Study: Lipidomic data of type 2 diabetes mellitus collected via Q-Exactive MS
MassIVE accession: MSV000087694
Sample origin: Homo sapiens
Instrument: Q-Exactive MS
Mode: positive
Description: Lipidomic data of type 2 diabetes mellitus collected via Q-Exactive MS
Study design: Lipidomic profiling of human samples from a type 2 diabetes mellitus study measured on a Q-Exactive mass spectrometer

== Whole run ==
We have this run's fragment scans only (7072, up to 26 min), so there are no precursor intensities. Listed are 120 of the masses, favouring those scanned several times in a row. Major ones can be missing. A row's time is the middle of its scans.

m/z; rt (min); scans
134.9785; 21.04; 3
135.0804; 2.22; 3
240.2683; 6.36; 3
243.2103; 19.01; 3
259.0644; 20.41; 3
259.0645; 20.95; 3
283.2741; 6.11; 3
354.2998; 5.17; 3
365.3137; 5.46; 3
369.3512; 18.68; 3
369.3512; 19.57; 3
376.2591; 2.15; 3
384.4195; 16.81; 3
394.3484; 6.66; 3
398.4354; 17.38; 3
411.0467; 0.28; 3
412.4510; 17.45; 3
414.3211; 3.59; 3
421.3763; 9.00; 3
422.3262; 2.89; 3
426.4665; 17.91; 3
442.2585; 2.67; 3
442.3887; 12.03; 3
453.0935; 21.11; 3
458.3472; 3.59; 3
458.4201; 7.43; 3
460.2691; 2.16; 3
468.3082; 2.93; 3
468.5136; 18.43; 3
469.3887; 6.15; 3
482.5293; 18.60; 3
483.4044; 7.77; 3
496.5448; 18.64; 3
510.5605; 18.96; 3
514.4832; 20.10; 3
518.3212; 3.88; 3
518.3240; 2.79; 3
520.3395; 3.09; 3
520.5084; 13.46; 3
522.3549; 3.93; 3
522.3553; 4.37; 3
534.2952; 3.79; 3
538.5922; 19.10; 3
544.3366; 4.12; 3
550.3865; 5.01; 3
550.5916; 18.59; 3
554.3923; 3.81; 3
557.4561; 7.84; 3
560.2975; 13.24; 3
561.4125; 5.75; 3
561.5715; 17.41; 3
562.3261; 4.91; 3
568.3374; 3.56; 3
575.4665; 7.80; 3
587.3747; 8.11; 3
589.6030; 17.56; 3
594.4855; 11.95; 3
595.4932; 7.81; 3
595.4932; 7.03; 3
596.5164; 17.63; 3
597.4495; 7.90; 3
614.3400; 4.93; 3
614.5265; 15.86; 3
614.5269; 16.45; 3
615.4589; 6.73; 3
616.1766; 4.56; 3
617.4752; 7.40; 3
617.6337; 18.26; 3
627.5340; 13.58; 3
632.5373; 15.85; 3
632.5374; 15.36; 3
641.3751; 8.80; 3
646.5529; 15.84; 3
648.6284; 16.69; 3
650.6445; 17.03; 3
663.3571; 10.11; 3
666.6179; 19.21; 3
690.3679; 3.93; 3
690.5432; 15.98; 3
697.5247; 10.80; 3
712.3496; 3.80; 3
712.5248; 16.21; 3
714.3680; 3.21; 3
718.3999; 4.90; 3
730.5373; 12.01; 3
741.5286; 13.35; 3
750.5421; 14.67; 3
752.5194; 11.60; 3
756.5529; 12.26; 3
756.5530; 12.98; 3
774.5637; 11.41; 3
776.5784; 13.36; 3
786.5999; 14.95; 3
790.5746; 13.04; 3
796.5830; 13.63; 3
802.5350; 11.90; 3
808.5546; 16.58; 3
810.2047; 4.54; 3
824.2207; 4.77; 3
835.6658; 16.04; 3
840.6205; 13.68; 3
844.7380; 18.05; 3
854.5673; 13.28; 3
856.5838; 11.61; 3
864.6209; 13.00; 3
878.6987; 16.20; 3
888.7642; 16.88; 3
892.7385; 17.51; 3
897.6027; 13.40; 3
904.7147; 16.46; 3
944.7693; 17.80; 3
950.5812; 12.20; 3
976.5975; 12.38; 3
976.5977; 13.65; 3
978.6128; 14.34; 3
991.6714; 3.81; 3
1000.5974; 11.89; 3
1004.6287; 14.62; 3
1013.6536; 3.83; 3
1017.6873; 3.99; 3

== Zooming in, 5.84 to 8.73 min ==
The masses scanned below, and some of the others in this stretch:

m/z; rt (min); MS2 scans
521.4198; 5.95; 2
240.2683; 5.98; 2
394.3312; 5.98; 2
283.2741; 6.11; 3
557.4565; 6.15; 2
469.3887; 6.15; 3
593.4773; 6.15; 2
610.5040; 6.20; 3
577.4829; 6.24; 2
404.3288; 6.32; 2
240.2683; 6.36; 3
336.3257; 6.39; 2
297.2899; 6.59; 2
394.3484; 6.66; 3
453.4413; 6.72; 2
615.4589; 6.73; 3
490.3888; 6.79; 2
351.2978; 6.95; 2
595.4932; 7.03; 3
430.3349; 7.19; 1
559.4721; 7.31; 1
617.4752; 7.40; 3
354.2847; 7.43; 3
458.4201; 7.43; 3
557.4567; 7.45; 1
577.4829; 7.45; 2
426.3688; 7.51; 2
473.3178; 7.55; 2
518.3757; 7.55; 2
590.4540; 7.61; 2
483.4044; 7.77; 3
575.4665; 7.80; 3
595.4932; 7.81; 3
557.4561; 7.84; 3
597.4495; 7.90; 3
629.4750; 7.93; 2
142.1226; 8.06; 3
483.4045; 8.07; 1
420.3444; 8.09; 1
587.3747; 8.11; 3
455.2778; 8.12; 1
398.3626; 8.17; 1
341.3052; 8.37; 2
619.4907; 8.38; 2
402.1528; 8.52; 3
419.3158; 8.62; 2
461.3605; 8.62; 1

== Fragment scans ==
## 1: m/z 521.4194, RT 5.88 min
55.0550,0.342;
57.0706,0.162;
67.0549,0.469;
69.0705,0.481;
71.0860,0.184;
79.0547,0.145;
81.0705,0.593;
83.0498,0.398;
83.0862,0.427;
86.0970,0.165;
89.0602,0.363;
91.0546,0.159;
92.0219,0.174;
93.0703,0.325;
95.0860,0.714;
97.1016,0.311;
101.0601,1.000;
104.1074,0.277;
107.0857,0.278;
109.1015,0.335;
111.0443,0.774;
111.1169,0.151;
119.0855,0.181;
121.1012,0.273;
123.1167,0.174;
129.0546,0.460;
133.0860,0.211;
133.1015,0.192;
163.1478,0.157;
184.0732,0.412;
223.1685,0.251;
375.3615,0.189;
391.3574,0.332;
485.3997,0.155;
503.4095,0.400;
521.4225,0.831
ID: Losses from the precursor: H2O to 503.4095, 2 H2O to 485.3997. By mass alone: 133.1015 C10H13+, 133.0860 C6H13O3+, 129.0546 C6H9O3+, 123.1167 C9H15+, 121.1012 C9H13+, 119.0855 C9H11+, 111.1169 C8H15+, 111.0443 C6H7O2+, 109.1015 C8H13+, 107.0857 C8H11+, 104.1074 C5H14NO+, 101.0601 C5H9O2+, 97.1016 C7H13+, 95.0860 C7H11+, 93.0703 C7H9+, 91.0546 C7H7+, 89.0602 C4H9O2+, 86.0970 C5H12N+, 83.0862 C6H11+, 83.0498 C5H7O+, 81.0705 C6H9+, 79.0547 C6H7+, 71.0860 C5H11+, 69.0705 C5H9+, 67.0549 C5H7+. Possible markers: 133.0860 (polyethylene glycol unit), 104.1074 (choline), 91.0546 (benzyl or tropylium).

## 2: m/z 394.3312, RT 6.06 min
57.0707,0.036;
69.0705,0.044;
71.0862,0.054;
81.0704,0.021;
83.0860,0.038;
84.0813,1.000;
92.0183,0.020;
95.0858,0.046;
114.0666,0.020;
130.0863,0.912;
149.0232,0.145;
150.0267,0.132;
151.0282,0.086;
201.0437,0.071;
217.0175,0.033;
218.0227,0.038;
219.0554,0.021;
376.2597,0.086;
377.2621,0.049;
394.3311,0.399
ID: Composition C24H44NO3+; not identified further. Confidence 0.99.
Annotated peaks: m/z 69.0705 C5H9+; m/z 71.0862 C5H11+; m/z 84.0813 C5H10N+; m/z 95.0858 C7H11+; m/z 130.0863 C6H12NO2+; m/z 394.3311 precursor

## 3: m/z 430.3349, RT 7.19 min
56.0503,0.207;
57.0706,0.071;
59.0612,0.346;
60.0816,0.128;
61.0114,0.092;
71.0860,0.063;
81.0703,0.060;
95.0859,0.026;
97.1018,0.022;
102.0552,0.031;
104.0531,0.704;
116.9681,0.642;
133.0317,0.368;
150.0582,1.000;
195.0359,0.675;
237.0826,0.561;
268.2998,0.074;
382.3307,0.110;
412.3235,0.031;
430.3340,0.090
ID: Ion C24H48NO3S+, likely [M+H]+ of C24H47NO3S; structure open. Confidence 0.99. Likely class: Carboxylic acids and derivatives.
Possible structures for C24H47NO3S [M+H]+ (probability): 12% Met-C19:0, CCCCCCCCCCCCCCCCCCC(=O)NC(CCSC)C(=O)O (in silico); 88% not listed
Annotated peaks: m/z 56.0503 C3H6N+; m/z 57.0706 C4H9+; m/z 60.0816 C3H10N+; m/z 61.0114 C2H5S+; m/z 71.0860 C5H11+; m/z 81.0703 C6H9+; m/z 104.0531 C4H10NS+; m/z 133.0317 C5H9O2S+; m/z 150.0582 C5H12NO2S+; m/z 268.2998 C18H38N+; m/z 430.3340 precursor

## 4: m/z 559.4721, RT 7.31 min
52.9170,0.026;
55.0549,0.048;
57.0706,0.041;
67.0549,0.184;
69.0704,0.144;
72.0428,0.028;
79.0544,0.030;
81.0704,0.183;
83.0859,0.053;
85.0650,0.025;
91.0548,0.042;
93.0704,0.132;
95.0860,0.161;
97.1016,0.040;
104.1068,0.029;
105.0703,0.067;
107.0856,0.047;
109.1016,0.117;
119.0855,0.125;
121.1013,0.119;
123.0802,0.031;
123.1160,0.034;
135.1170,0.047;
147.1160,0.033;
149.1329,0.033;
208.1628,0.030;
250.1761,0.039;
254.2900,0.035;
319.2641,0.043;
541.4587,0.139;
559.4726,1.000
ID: Best ion formula, uncertain: C36H63O4+. Confidence 0.82.
Annotated peaks: m/z 55.0549 C4H7+; m/z 57.0706 C4H9+; m/z 67.0549 C5H7+; m/z 69.0704 C5H9+; m/z 79.0544 C6H7+; m/z 81.0704 C6H9+; m/z 83.0859 C6H11+; m/z 85.0650 C5H9O+; m/z 91.0548 C7H7+; m/z 93.0704 C7H9+; m/z 95.0860 C7H11+; m/z 97.1016 C7H13+; m/z 105.0703 C8H9+; m/z 107.0856 C8H11+; m/z 109.1016 C8H13+; m/z 119.0855 C9H11+; m/z 121.1013 C9H13+; m/z 123.0802 C8H11O+; m/z 135.1170 C10H15+; m/z 149.1329 C11H17+; m/z 319.2641 C21H35O2+; m/z 559.4726 precursor

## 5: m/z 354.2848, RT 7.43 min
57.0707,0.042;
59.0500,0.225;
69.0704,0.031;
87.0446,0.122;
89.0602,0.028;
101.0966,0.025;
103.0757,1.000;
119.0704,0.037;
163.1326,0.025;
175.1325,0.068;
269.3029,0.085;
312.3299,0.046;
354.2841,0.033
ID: Ion C17H40NO6+, likely [M+NH4]+ of C17H36O6; structure open. Confidence 0.94. Likely class: Organooxygen compounds.
Possible structures for C17H36O6 [M+NH4]+ (probability): 42% CCCCOCCOCCOCOCCOCCOCCCC; 58% not listed
Annotated peaks: m/z 57.0707 C4H9+; m/z 59.0500 C3H7O+; m/z 87.0446 C4H7O2+; m/z 103.0757 C5H11O2+; m/z 175.1325 C9H19O3+; m/z 354.2841 precursor

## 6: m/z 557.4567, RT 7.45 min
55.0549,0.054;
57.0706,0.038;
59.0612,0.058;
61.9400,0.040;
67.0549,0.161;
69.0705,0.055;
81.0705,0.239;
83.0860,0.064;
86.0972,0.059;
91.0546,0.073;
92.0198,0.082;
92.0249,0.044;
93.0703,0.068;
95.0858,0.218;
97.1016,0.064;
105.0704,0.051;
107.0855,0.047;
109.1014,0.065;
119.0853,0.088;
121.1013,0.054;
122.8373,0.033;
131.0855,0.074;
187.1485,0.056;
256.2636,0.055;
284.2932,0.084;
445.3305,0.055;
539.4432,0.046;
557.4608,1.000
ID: Level 4: C36H61O4+.
Annotated peaks: m/z 55.0549 C4H7+; m/z 57.0706 C4H9+; m/z 67.0549 C5H7+; m/z 69.0705 C5H9+; m/z 81.0705 C6H9+; m/z 83.0860 C6H11+; m/z 91.0546 C7H7+; m/z 93.0703 C7H9+; m/z 95.0858 C7H11+; m/z 97.1016 C7H13+; m/z 105.0704 C8H9+; m/z 107.0855 C8H11+; m/z 109.1014 C8H13+; m/z 119.0853 C9H11+; m/z 121.1013 C9H13+; m/z 131.0855 C10H11+; m/z 187.1485 C14H19+; m/z 557.4608 precursor

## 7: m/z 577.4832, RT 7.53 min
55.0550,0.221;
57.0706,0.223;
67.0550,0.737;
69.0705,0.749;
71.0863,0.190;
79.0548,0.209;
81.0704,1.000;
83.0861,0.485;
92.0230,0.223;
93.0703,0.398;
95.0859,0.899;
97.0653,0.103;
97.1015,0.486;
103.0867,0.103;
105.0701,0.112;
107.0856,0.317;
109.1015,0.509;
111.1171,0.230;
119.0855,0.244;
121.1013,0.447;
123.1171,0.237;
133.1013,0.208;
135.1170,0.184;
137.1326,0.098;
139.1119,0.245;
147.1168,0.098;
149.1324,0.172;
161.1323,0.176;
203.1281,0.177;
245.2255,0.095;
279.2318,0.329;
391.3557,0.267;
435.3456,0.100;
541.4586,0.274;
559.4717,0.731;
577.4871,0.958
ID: Composition C36H65O5+; not identified further. Confidence 0.94. Likely class: Fatty Acyls.
Annotated peaks: m/z 55.0550 C4H7+; m/z 57.0706 C4H9+; m/z 67.0550 C5H7+; m/z 69.0705 C5H9+; m/z 71.0863 C5H11+; m/z 79.0548 C6H7+; m/z 81.0704 C6H9+; m/z 83.0861 C6H11+; m/z 93.0703 C7H9+; m/z 95.0859 C7H11+; m/z 97.0653 C6H9O+; m/z 97.1015 C7H13+; m/z 105.0701 C8H9+; m/z 107.0856 C8H11+; m/z 109.1015 C8H13+; m/z 111.1171 C8H15+; m/z 119.0855 C9H11+; m/z 121.1013 C9H13+; m/z 123.1171 C9H15+; m/z 133.1013 C10H13+; m/z 135.1170 C10H15+; m/z 137.1326 C10H17+; m/z 139.1119 C9H15O+; m/z 147.1168 C11H15+; m/z 149.1324 C11H17+; m/z 161.1323 C12H17+; m/z 203.1281 C10H19O4+; m/z 279.2318 C18H31O2+; m/z 559.4717 C36H63O4+ (H2O lost); m/z 577.4871 precursor

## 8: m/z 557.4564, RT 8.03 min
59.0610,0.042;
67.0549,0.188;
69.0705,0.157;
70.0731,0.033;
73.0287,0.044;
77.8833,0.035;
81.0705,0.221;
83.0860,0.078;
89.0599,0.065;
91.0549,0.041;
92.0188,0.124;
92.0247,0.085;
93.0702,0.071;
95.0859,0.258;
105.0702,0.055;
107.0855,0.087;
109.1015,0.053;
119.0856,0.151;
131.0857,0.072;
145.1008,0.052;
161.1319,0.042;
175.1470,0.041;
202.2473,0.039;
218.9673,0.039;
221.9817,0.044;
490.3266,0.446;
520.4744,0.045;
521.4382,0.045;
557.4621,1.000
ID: Losses from the precursor: 2 H2O to 521.4382. By mass alone: 131.0857 C10H11+, 119.0856 C9H11+, 109.1015 C8H13+, 107.0855 C8H11+, 105.0702 C8H9+, 95.0859 C7H11+, 93.0702 C7H9+, 92.0247 C4H2N3+, 91.0549 C7H7+, 89.0599 C4H9O2+, 83.0860 C6H11+, 81.0705 C6H9+, 73.0287 C3H5O2+, 69.0705 C5H9+, 67.0549 C5H7+, 59.0610 C2H7N2+.

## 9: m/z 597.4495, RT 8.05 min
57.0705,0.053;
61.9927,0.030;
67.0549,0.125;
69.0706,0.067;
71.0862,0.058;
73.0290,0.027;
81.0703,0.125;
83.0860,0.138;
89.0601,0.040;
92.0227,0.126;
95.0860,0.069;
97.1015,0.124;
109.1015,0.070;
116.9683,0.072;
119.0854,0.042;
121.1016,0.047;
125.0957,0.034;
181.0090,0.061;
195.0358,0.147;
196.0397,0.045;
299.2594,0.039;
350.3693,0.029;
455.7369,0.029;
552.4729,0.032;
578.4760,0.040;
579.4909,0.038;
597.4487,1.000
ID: Best ion formula, uncertain: C36H62NaO5+. This ion alone may not settle the call. Confidence 0.71.
Annotated peaks: m/z 57.0705 C4H9+; m/z 67.0549 C5H7+; m/z 69.0706 C5H9+; m/z 71.0862 C5H11+; m/z 73.0290 C3H5O2+; m/z 81.0703 C6H9+; m/z 83.0860 C6H11+; m/z 95.0860 C7H11+; m/z 97.1015 C7H13+; m/z 109.1015 C8H13+; m/z 119.0854 C9H11+; m/z 121.1016 C9H13+; m/z 125.0957 C8H13O+; m/z 299.2594 C18H35O3+; m/z 597.4487 precursor

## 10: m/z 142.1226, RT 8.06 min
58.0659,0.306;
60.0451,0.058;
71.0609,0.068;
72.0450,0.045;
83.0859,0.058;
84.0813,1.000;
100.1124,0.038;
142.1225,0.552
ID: Ion C8H16NO+, likely [M+H]+ of C8H15NO; structure open. Confidence 0.72.
Annotated peaks: m/z 58.0659 C3H8N+ (C5H8O lost); m/z 60.0451 C2H6NO+ (C6H10 lost); m/z 72.0450 C3H6NO+ (C5H10 lost); m/z 83.0859 C6H11+ (C2H5NO lost); m/z 84.0813 C5H10N+ (C3H6O lost); m/z 142.1225 precursor

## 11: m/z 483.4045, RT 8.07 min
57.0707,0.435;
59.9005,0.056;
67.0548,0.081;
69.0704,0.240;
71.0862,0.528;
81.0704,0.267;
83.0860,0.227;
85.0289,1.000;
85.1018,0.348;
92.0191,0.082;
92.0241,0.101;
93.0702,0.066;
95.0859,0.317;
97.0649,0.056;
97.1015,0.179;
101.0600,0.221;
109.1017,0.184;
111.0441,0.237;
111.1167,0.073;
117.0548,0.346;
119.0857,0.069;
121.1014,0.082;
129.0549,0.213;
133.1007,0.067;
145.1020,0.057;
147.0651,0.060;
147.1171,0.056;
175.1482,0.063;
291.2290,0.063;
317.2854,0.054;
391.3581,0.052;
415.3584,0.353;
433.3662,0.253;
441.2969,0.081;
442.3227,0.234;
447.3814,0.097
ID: By mass alone: 147.1171 C11H15+, 145.1020 C11H13+, 129.0549 C6H9O3+, 121.1014 C9H13+, 119.0857 C9H11+, 117.0548 C5H9O3+, 111.1167 C8H15+, 111.0441 C6H7O2+, 109.1017 C8H13+, 101.0600 C5H9O2+, 97.1015 C7H13+, 97.0649 C6H9O+, 95.0859 C7H11+, 93.0702 C7H9+, 92.0241 C4H2N3+, 85.1018 C6H13+, 85.0289 C4H5O2+, 83.0860 C6H11+, 81.0704 C6H9+, 71.0862 C5H11+, 69.0704 C5H9+, 67.0548 C5H7+.

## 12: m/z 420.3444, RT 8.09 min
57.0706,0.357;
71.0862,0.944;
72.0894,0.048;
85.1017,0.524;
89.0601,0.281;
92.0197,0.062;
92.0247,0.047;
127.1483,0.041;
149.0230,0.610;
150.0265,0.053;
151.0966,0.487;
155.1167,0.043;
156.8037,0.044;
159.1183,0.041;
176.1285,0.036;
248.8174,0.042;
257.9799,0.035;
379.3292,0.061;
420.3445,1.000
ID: [M+Na]+ of C24H47NO3; a weak lead is 2-(octadecanoylamino)hexanoic acid, CCCCCCCCCCCCCCCCCC(=O)NC(CCCC)C(=O)O or something close to it. Confidence 0.52. Likely class: Carboxylic acids and derivatives. This ion alone may not settle the call.
Annotated peaks: m/z 57.0706 C4H9+; m/z 71.0862 C5H11+; m/z 85.1017 C6H13+; m/z 127.1483 C9H19+; m/z 420.3445 precursor

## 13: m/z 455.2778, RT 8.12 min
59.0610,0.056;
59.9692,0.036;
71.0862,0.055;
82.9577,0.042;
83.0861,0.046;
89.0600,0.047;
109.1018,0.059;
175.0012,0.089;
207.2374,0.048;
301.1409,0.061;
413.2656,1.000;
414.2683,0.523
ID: By mass alone: 109.1018 C8H13+, 71.0862 C5H11+, 59.0610 C2H7N2+.

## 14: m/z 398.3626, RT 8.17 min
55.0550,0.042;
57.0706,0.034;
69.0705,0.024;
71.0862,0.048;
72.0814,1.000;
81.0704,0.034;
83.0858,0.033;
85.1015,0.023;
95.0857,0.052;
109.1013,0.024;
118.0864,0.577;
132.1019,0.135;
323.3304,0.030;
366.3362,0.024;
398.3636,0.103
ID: Elutes with scan 12, and the two masses fit one molecule, C24H47NO3, as [M+Na]+ there and [M+H]+ here. [M+H]+ of C24H47NO3; a weak lead is 2-(octadecanoylamino)hexanoic acid, CCCCCCCCCCCCCCCCCC(=O)NC(CCCC)C(=O)O or something close to it. Confidence 0.52. Likely class: Carboxylic acids and derivatives.
Annotated peaks: m/z 55.0550 C4H7+; m/z 71.0862 C5H11+; m/z 72.0814 C4H10N+; m/z 95.0857 C7H11+; m/z 118.0864 C5H12NO2+; m/z 132.1019 C6H14NO2+; m/z 398.3636 precursor

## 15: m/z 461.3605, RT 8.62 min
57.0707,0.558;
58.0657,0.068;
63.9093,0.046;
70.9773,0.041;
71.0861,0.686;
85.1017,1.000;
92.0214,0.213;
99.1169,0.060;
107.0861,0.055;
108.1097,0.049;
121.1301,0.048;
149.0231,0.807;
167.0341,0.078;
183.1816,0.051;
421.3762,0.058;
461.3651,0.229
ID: [M+H]+ of C29H48O4; a weak lead is CC(C)CCCCCCCCOC(=O)c1ccccc1C(=O)OCCCCCCCC(C)C or something close to it. Confidence 0.51.
Possible structures for C29H48O4 [M+H]+ (probability): 16% CC(C)CCCCCCCCOC(=O)c1ccccc1C(=O)OCCCCCCCC(C)C; 8% 1-O-decyl 2-O-undecyl benzene-1,2-dicarboxylate, CCCCCCCCCCCOC(=O)c1ccccc1C(=O)OCCCCCCCCCC; 5% CC(C)CCCCCCCCCCOC(=O)c1ccccc1C(=O)OCCCCCC(C)C; 4% 1-O-decyl 2-O-(9-methyldecyl) benzene-1,2-dicarboxylate, CCCCCCCCCCOC(=O)c1ccccc1C(=O)OCCCCCCCCC(C)C; 3% 2-O-(8-methylnonyl) 1-O-undecyl benzene-1,2-dicarboxylate, CCCCCCCCCCCOC(=O)c1ccccc1C(=O)OCCCCCCCC(C)C; 64% not listed
Annotated peaks: m/z 57.0707 C4H9+; m/z 71.0861 C5H11+; m/z 85.1017 C6H13+; m/z 99.1169 C7H15+; m/z 107.0861 C8H11+; m/z 149.0231 C8H5O3+; m/z 167.0341 C8H7O4+; m/z 461.3651 precursor

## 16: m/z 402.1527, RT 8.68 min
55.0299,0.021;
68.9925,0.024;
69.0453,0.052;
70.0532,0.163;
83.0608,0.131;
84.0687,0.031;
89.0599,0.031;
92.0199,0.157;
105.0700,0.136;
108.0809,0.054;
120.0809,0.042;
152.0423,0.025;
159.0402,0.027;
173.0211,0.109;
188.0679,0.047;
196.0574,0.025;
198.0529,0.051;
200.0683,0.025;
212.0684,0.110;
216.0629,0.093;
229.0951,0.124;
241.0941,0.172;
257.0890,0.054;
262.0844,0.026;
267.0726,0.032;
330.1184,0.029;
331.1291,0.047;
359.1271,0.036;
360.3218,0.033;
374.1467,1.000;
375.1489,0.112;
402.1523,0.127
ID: By mass alone: 108.0809 C7H10N+, 105.0700 C8H9+, 83.0608 C4H7N2+, 69.0453 C3H5N2+.

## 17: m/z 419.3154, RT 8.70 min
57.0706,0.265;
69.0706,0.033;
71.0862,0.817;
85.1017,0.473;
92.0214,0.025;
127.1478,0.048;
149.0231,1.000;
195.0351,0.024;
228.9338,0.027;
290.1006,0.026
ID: Ion C26H43O4+, likely [M+H]+ of C26H42O4; structure open. Confidence 0.98. Likely class: Benzene and substituted derivatives.
Annotated peaks: m/z 57.0706 C4H9+; m/z 71.0862 C5H11+; m/z 85.1017 C6H13+; m/z 127.1478 C9H19+; m/z 149.0231 C8H5O3+

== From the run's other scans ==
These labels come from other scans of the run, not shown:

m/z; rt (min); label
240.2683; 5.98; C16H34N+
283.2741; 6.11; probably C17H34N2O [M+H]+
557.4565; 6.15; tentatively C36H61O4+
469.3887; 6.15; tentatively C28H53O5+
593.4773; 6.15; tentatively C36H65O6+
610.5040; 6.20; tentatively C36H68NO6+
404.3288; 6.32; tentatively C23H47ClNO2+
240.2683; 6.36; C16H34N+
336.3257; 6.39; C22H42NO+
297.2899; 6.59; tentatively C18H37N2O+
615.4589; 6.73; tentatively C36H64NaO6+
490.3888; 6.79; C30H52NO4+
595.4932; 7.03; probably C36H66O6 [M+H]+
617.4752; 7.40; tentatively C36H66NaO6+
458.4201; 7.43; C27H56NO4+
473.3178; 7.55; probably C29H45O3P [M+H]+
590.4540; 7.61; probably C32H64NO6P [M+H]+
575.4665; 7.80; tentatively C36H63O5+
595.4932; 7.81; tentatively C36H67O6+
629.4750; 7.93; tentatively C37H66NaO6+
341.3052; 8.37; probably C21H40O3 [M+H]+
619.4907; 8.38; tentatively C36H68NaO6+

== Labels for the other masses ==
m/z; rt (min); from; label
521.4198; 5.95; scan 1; not assigned
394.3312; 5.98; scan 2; C24H44NO3+
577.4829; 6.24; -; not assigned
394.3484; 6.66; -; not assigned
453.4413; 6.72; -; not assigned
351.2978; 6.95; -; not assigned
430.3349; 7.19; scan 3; probably C24H47NO3S [M+H]+
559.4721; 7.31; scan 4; tentatively C36H63O4+
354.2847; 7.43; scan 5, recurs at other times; probably C17H36O6 [M+NH4]+ (perhaps background, or a peak's tail)
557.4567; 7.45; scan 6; C36H61O4+
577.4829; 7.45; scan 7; C36H65O5+
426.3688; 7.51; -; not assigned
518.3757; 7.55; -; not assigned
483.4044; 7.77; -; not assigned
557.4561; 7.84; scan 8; not assigned
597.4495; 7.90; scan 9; tentatively C36H62NaO5+
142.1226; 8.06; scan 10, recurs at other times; probably C8H15NO [M+H]+ (perhaps background, or a peak's tail)
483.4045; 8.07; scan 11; not assigned
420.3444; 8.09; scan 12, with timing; probably [M+Na]+ of the molecule that gives 398.3626 (tentatively 2-(octadecanoylamino)hexanoic acid or an isomer)
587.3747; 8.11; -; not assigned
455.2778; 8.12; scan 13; not assigned
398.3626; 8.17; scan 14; tentatively 2-(octadecanoylamino)hexanoic acid or an isomer, C24H47NO3 [M+H]+
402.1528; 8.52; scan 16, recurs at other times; not assigned (perhaps background, or a peak's tail)
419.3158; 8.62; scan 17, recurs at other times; probably C26H42O4 [M+H]+ (perhaps background, or a peak's tail)
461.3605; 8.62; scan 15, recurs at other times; tentatively CC(C)CCCCCCCCOC(=O)c1ccccc1C(=O)OCCCCCCCC(C)C or an isomer, C29H48O4 [M+H]+, usually a lab contaminant (perhaps background, or a peak's tail)

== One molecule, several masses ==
- At 8.17 min, 2 masses probably come from one molecule, tentatively 2-(octadecanoylamino)hexanoic acid or an isomer (C24H47NO3): 398.3626 [M+H]+ and 420.3444 [M+Na]+.